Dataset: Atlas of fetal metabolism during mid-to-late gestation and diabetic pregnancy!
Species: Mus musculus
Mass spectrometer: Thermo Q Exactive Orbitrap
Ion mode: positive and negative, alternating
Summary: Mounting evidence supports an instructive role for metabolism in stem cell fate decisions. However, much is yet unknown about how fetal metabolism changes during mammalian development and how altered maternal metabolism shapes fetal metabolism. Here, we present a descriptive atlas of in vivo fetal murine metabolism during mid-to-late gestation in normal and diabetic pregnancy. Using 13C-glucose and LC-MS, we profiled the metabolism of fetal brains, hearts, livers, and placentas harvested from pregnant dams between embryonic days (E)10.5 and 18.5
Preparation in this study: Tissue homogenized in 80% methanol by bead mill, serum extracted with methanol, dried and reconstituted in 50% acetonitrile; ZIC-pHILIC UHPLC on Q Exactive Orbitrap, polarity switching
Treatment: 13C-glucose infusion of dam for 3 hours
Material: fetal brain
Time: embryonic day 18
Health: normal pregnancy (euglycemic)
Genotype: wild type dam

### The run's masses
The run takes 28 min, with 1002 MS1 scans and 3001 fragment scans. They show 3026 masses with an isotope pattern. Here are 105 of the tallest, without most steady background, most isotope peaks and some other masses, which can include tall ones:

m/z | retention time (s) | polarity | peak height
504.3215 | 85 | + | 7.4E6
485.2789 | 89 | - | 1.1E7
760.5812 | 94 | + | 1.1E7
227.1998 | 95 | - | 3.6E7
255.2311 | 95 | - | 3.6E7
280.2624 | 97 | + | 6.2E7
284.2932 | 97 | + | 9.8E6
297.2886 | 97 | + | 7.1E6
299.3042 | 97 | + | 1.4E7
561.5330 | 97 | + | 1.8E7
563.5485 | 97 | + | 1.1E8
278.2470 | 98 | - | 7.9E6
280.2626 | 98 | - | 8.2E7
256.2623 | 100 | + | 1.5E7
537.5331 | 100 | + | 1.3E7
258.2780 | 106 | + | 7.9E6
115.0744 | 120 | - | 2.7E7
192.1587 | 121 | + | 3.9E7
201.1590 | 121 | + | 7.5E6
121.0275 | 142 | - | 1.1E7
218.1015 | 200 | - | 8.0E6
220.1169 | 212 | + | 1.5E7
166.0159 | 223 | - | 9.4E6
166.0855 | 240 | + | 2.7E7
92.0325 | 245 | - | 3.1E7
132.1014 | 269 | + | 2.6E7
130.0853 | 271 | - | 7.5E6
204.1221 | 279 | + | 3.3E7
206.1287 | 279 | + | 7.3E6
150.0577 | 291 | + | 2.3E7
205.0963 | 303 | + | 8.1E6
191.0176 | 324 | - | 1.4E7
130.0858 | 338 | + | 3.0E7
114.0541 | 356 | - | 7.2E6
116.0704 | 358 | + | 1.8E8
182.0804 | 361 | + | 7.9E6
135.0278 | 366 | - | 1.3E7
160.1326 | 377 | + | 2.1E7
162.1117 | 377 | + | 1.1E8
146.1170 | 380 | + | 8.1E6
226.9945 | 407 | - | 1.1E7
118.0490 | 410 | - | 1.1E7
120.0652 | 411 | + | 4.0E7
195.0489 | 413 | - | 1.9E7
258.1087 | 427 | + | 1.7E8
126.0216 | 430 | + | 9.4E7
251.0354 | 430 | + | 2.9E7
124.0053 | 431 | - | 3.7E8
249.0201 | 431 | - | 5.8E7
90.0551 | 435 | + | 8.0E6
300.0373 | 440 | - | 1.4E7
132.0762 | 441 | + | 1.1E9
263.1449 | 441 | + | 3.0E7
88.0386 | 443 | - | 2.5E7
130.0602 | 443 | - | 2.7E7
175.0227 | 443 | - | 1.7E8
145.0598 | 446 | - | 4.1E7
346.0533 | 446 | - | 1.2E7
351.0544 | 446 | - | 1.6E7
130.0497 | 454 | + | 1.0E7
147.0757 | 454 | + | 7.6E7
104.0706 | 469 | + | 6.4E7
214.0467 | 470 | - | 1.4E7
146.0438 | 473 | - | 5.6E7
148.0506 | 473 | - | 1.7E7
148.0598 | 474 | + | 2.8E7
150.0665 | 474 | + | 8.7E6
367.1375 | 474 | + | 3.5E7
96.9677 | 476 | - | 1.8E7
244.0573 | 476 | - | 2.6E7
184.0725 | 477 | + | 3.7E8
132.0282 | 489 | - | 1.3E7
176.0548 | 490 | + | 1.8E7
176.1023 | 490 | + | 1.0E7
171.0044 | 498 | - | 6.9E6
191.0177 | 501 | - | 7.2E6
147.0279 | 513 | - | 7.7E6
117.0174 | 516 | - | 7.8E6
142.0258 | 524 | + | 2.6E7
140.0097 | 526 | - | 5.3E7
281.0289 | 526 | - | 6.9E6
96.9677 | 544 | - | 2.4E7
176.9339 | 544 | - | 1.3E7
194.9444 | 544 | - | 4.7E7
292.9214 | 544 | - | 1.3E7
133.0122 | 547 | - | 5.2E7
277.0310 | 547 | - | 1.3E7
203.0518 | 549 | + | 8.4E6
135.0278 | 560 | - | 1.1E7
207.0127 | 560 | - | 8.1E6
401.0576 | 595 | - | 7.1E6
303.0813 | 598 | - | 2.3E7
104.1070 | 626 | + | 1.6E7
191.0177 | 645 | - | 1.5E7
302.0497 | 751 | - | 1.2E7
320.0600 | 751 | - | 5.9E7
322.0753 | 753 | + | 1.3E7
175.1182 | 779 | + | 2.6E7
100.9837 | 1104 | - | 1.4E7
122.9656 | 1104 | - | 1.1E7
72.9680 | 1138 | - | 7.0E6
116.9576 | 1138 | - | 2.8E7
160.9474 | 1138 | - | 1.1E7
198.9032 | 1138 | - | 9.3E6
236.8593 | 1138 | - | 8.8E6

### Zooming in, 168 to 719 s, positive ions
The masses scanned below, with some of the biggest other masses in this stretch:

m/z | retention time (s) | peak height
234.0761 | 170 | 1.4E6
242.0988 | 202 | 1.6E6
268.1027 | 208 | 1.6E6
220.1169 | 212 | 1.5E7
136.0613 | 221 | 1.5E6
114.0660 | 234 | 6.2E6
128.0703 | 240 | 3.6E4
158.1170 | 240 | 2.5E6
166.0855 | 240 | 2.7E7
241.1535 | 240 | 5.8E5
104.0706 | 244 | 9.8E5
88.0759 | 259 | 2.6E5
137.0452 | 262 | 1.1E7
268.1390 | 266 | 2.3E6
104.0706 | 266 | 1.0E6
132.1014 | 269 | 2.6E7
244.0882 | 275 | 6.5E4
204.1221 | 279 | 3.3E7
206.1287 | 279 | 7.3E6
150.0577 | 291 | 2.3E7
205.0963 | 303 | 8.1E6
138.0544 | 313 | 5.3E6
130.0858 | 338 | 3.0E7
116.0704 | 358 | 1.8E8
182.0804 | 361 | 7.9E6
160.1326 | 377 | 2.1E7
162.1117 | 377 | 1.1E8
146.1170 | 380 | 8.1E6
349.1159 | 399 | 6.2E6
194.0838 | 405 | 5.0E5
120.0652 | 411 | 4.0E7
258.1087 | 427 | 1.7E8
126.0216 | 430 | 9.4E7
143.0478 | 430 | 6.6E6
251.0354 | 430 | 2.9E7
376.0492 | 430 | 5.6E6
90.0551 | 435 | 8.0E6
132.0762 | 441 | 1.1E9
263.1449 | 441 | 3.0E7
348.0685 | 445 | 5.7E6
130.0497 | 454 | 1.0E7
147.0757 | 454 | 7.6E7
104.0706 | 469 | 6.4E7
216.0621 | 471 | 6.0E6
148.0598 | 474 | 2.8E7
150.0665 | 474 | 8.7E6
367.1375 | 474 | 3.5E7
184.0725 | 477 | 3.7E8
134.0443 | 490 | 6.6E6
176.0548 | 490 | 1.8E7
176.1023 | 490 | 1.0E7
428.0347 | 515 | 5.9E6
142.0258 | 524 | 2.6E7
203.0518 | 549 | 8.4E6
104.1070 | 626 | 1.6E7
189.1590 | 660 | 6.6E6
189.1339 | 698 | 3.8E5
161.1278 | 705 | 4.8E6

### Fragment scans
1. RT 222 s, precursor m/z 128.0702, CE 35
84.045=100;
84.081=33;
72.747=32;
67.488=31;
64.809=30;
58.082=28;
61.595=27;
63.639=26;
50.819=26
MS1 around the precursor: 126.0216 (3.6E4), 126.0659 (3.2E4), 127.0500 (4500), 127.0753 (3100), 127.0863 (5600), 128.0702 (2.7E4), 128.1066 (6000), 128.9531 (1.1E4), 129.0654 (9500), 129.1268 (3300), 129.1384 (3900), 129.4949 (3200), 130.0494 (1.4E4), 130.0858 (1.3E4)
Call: Likely formula C6H9NO2 ([M+H]+, ion C6H10NO2+). Much of the strong signal is not assigned to this ion.

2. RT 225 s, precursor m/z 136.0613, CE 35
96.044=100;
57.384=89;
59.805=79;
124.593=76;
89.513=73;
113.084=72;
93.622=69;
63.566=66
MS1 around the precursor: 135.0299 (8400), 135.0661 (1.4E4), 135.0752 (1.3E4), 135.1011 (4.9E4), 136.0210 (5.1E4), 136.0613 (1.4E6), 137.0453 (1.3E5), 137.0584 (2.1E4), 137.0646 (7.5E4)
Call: Tentative composition C5H6N5+. This scan alone may not settle the call. Much of the strong signal is not assigned to this ion.

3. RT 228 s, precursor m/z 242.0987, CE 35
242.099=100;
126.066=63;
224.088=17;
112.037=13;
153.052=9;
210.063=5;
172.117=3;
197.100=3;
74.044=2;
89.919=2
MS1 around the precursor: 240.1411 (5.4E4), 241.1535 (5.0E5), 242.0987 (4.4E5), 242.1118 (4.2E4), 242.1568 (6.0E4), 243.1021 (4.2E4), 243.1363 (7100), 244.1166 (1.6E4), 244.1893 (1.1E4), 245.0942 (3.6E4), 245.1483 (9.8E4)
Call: Tentatively pantothenic acid, CC(C)(CO)C(O)C(=O)NCCC(=O)O (C9H17NO5, [M+Na]+). Likely class: Organooxygen compounds.
Candidates for C9H17NO5 [M+Na]+, with the chance of each:
  pantothenic acid, CC(C)(CO)C(O)C(=O)NCCC(=O)O 68%
  CC(C)(CO)C(O)C(=O)OCCC(N)=O 5%
  3-[(2,4-dihydroxy-4-methylpentanoyl)amino]propanoic acid, CC(C)(O)CC(O)C(=O)NCCC(=O)O 4%
  other 23%
Peaks:
  112.037 = C3H7NNaO2+
  153.052 = C6H10NaO3+
  224.088 = C9H15NNaO4+
  242.099 = precursor

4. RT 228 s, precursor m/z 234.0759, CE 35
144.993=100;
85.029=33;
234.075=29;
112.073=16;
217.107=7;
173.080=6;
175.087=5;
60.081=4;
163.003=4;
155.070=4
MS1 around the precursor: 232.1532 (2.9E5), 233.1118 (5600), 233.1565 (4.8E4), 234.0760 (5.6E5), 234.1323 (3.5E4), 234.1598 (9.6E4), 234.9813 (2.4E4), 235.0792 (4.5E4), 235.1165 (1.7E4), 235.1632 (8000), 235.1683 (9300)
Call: Tentatively C[N+](C)(CCO)CCCS(=O)(=O)[O-] (C7H17NO4S, [M+Na]+). Likely class: Organic sulfonic acids and derivatives.
Candidates for C7H17NO4S [M+Na]+, with the chance of each:
  C[N+](C)(CCO)CCCS(=O)(=O)[O-] 57%
  other 43%
Peaks:
  85.029 = C4H5O2+
  112.073 = C4H11NNaO+
  144.993 = C3H6NaO3S+
  234.075 = precursor

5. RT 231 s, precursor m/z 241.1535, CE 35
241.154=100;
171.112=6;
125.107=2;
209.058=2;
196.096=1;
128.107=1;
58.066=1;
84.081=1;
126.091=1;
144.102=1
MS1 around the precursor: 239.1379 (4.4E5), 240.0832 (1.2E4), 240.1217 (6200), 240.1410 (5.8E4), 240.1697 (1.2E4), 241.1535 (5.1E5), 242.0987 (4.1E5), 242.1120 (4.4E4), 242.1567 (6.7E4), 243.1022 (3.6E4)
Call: Tentative composition C12H21N2O3+.
Peaks:
  58.066 = C3H8N+
  84.081 = C5H10N+
  125.107 = C7H13N2+
  126.091 = C7H12NO+
  128.107 = C7H14NO+
  144.102 = C7H14NO2+
  171.112 = C8H15N2O2+
  196.096 = C10H14NO3+
  241.154 = precursor

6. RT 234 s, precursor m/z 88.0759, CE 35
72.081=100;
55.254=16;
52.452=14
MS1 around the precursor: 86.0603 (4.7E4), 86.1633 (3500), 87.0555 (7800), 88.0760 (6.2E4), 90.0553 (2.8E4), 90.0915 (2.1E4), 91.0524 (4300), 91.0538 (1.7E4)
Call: Composition C4H10NO+; not identified further. This scan alone may not settle the call.

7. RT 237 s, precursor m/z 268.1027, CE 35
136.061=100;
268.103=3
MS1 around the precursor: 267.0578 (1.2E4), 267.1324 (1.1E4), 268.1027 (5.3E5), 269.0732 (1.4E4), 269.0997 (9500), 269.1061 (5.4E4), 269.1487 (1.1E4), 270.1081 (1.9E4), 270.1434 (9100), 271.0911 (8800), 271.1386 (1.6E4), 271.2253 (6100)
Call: [M+H]+ of C10H13N5O4; probably Adenosine, Nc1ncnc2c1ncn2C1OC(CO)C(O)C1O or a near isomer. Likely class: Purine nucleosides.
Candidates for C10H13N5O4 [M+H]+, with the chance of each:
  Adenosine, Nc1ncnc2c1ncn2C1OC(CO)C(O)C1O 48%
  other 52%
Peaks:
  136.061 = C5H6N5+
  268.103 = precursor

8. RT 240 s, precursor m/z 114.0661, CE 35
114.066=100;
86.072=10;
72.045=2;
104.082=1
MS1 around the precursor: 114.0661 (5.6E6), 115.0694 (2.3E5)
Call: Likely Creatinine, CN1CC(=O)NC1=N (C4H7N3O, [M+H]+).
Candidates, with the chance of each:
  Creatinine, CN1CC(=O)NC1=N as [M+H]+ 71%
  Creatine, CN(CC(=O)O)C(=N)N as [M+H-H2O]+ 5%
  other 24%
Peaks:
  72.045 = C3H6NO+
  86.072 = C3H8N3+
  114.066 = precursor

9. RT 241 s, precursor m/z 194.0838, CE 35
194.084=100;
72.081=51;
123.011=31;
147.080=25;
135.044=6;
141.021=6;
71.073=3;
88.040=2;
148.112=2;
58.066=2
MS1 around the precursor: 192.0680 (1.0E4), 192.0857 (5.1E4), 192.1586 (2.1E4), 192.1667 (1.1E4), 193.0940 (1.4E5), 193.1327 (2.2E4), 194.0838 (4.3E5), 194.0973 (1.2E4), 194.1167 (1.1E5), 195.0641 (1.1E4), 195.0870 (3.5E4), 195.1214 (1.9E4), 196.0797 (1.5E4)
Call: Tentative composition C7H16NO3S+.
Peaks:
  72.081 = C4H10N+
  88.040 = C3H6NO2+
  123.011 = C3H7O3S+
  194.084 = precursor

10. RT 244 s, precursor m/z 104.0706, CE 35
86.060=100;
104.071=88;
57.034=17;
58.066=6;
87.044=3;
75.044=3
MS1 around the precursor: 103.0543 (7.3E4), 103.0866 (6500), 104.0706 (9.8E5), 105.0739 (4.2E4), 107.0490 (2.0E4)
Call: Tentatively 3-aminoisobutanoic acid, CC(CN)C(=O)O or a related isomer (C4H9NO2, [M+H]+).
Candidates for C4H9NO2 [M+H]+, with the chance of each:
  3-aminoisobutanoic acid, CC(CN)C(=O)O 40%
  other 60%
Peaks:
  57.034 = C3H5O+
  58.066 = C3H8N+
  86.060 = C4H8NO+
  104.071 = precursor

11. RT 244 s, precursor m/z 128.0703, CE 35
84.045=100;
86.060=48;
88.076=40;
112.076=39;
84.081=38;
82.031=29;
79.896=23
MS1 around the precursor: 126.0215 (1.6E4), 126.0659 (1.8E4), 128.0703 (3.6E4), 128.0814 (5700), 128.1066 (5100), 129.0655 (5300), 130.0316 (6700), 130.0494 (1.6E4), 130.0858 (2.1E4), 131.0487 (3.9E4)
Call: Tentative composition C6H10NO2+.
Peaks:
  84.045 = C4H6NO+
  84.081 = C5H10N+
  86.060 = C4H8NO+

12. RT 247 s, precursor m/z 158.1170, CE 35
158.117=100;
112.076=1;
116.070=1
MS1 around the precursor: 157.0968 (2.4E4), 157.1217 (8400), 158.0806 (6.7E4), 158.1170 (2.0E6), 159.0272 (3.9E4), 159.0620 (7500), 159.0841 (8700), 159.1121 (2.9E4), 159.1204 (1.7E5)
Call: Likely formula C8H15NO2 ([M+H]+, ion C8H16NO2+).
Peaks:
  112.076 = C6H10NO+
  116.070 = C5H10NO2+
  158.117 = precursor

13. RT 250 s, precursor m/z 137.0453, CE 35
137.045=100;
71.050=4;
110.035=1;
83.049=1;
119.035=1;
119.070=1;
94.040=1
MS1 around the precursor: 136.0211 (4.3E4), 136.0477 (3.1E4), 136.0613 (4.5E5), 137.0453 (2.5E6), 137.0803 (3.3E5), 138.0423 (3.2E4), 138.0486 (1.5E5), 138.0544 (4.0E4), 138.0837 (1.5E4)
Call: Composition C5H5N4O+; not identified further.

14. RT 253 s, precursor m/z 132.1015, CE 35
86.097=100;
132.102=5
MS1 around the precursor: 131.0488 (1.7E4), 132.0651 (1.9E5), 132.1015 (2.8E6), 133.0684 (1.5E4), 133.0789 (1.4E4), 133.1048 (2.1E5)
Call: Likely formula C6H13NO2 ([M+H]+, ion C6H14NO2+).
Candidates for C6H13NO2 [M+H]+, with the chance of each:
  Isoleucine, CCC(C)C(N)C(=O)O 27%
  Leucine, CC(C)CC(N)C(=O)O 6%
  other 67%
Peaks:
  86.097 = C5H12N+
  132.102 = precursor

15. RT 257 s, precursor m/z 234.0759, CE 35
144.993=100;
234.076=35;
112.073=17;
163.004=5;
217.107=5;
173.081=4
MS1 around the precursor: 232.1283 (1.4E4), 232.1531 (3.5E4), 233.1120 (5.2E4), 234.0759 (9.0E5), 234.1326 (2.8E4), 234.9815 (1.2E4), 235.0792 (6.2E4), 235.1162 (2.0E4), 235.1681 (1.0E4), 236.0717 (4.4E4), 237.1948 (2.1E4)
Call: Tentatively C[N+](C)(CCO)CCCS(=O)(=O)[O-] (C7H17NO4S, [M+Na]+). Likely class: Organic sulfonic acids and derivatives.
Candidates for C7H17NO4S [M+Na]+, with the chance of each:
  C[N+](C)(CCO)CCCS(=O)(=O)[O-] 58%
  other 42%
Peaks:
  112.073 = C4H11NNaO+
  144.993 = C3H6NaO3S+
  163.004 = C3H8NaO4S+
  234.076 = precursor

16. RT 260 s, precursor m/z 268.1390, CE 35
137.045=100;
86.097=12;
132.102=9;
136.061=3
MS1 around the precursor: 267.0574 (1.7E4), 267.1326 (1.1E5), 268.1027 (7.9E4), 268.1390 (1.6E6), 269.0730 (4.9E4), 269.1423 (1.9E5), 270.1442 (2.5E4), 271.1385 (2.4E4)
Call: Likely formula C11H17N5O3 ([M+H]+, ion C11H18N5O3+). Likely class: Carboxylic acids and derivatives.
Peaks:
  86.097 = C5H12N+
  132.102 = C6H14NO2+
  137.045 = C5H5N4O+

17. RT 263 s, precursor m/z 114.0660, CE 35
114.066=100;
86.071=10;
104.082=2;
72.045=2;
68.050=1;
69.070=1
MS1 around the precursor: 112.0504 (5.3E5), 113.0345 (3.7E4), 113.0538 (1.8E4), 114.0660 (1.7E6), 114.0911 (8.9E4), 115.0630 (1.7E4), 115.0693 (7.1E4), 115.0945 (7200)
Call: Likely Creatinine, CN1CC(=O)NC1=N (C4H7N3O, [M+H]+).
Candidates, with the chance of each:
  Creatinine, CN1CC(=O)NC1=N as [M+H]+ 71%
  Creatine, CN(CC(=O)O)C(=N)N as [M+H-H2O]+ 5%
  other 24%
Peaks:
  72.045 = C3H6NO+
  86.071 = C3H8N3+
  114.066 = precursor

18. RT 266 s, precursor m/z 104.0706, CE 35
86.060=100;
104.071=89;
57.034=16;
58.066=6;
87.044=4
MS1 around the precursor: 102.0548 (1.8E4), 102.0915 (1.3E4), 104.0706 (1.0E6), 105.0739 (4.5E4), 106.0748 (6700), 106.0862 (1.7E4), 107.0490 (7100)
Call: Tentatively 3-aminoisobutanoic acid, CC(CN)C(=O)O or a related isomer (C4H9NO2, [M+H]+).
Candidates for C4H9NO2 [M+H]+, with the chance of each:
  3-aminoisobutanoic acid, CC(CN)C(=O)O 40%
  other 60%
Peaks:
  57.034 = C3H5O+
  58.066 = C3H8N+
  86.060 = C4H8NO+
  104.071 = precursor

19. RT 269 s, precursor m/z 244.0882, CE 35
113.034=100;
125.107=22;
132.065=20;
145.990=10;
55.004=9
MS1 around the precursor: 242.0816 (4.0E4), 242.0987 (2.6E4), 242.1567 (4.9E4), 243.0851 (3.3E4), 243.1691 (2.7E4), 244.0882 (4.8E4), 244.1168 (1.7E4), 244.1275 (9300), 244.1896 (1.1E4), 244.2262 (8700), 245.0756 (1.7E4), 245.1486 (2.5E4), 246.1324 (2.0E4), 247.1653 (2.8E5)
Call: By mass alone: 132.065 C5H10NO3+, 125.107 C7H13N2+.

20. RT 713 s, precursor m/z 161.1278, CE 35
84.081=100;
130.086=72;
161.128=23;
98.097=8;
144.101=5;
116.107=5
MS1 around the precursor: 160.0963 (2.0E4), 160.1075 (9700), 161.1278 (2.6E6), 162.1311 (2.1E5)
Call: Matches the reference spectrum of N-Methyllysine. Formula C7H16N2O2, ion [M+H]+, structure CNCCCCC(N)C(=O)O.
Peaks:
  84.081 = C5H10N+
  98.097 = C6H12N+
  116.107 = C6H14NO+
  130.086 = C6H12NO2+
  144.101 = C7H14NO2+
  161.128 = precursor

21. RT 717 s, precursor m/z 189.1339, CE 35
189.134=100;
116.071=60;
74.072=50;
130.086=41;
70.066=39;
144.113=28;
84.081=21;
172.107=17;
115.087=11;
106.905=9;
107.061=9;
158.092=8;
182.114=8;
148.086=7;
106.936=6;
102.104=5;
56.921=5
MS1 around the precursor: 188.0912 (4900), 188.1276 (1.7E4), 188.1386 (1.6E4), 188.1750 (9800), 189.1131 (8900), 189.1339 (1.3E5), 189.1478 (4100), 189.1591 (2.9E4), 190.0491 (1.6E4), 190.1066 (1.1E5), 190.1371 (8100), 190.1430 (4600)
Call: C7H16N4O2, [M+H]+: Targinine or an isomer (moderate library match). CNC(=N)NCCCC(N)C(=O)O.
Peaks:
  70.066 = C4H8N+
  115.087 = C5H11N2O+
  116.071 = C5H10NO2+
  144.113 = C6H14N3O+
  158.092 = C6H12N3O2+
  172.107 = C7H14N3O2+
  189.134 = precursor

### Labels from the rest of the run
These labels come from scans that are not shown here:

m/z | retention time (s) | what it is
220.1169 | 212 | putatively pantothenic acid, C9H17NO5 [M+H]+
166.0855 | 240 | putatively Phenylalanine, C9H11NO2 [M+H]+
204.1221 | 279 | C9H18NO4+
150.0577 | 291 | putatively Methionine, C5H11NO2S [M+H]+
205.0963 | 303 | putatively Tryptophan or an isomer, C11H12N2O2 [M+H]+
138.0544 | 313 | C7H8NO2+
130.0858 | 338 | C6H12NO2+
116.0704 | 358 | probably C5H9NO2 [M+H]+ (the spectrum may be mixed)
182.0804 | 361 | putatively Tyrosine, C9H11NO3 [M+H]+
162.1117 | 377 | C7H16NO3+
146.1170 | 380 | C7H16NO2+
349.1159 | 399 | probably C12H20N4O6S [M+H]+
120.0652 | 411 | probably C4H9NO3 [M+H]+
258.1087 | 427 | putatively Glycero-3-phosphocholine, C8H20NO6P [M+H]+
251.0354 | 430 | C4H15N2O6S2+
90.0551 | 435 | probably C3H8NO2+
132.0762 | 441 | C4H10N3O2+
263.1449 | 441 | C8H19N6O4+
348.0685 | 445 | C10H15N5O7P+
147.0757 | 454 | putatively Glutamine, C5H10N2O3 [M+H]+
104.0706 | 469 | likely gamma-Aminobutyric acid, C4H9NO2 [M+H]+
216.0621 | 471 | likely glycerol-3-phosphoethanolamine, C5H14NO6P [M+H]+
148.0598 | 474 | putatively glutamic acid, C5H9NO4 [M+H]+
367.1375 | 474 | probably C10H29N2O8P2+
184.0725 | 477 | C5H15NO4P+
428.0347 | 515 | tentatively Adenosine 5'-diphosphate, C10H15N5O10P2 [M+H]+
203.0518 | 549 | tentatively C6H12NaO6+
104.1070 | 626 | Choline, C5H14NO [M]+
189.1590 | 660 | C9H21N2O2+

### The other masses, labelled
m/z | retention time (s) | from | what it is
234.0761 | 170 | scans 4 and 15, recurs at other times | tentatively C[N+](C)(CCO)CCCS(=O)(=O)[O-], C7H17NO4S [M+Na]+, usually a lab contaminant (perhaps background, or a peak's tail)
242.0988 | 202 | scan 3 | tentatively pantothenic acid, C9H17NO5 [M+Na]+
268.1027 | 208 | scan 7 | likely Adenosine or an isomer, C10H13N5O4 [M+H]+
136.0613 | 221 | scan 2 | tentatively C5H6N5+ (the spectrum may be mixed)
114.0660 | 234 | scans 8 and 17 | likely Creatinine, C4H7N3O [M+H]+
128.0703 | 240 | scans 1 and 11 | probably C6H9NO2 [M+H]+ (the spectrum may be mixed)
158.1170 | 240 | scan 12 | probably C8H15NO2 [M+H]+
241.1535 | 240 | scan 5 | tentatively C12H21N2O3+
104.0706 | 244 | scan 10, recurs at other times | tentatively 3-aminoisobutanoic acid or an isomer, C4H9NO2 [M+H]+ (perhaps background, or a peak's tail)
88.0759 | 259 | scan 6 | probably C4H10NO+
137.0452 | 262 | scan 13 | probably C5H5N4O+
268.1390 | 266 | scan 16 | probably C11H17N5O3 [M+H]+
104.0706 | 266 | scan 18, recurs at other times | tentatively 3-aminoisobutanoic acid or an isomer, C4H9NO2 [M+H]+ (perhaps background, or a peak's tail)
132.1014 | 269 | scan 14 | probably C6H13NO2 [M+H]+
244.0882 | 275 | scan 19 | unassigned
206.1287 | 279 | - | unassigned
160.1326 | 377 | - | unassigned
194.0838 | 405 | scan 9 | tentatively C7H16NO3S+
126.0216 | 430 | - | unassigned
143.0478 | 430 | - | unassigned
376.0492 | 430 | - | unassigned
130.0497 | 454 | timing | probably [M+H-NH3]+ of the molecule that gives 147.0757 (putatively Glutamine)
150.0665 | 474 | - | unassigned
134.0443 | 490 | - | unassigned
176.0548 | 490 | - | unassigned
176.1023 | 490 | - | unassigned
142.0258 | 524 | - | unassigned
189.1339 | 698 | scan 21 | tentatively Targinine or an isomer, C7H16N4O2 [M+H]+
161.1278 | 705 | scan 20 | putatively N-Methyllysine, C7H16N2O2 [M+H]+

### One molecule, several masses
- At 454 s, 2 masses probably come from one molecule, putatively Glutamine (C5H10N2O3): 147.0757 [M+H]+ and 130.0497 [M+H-NH3]+.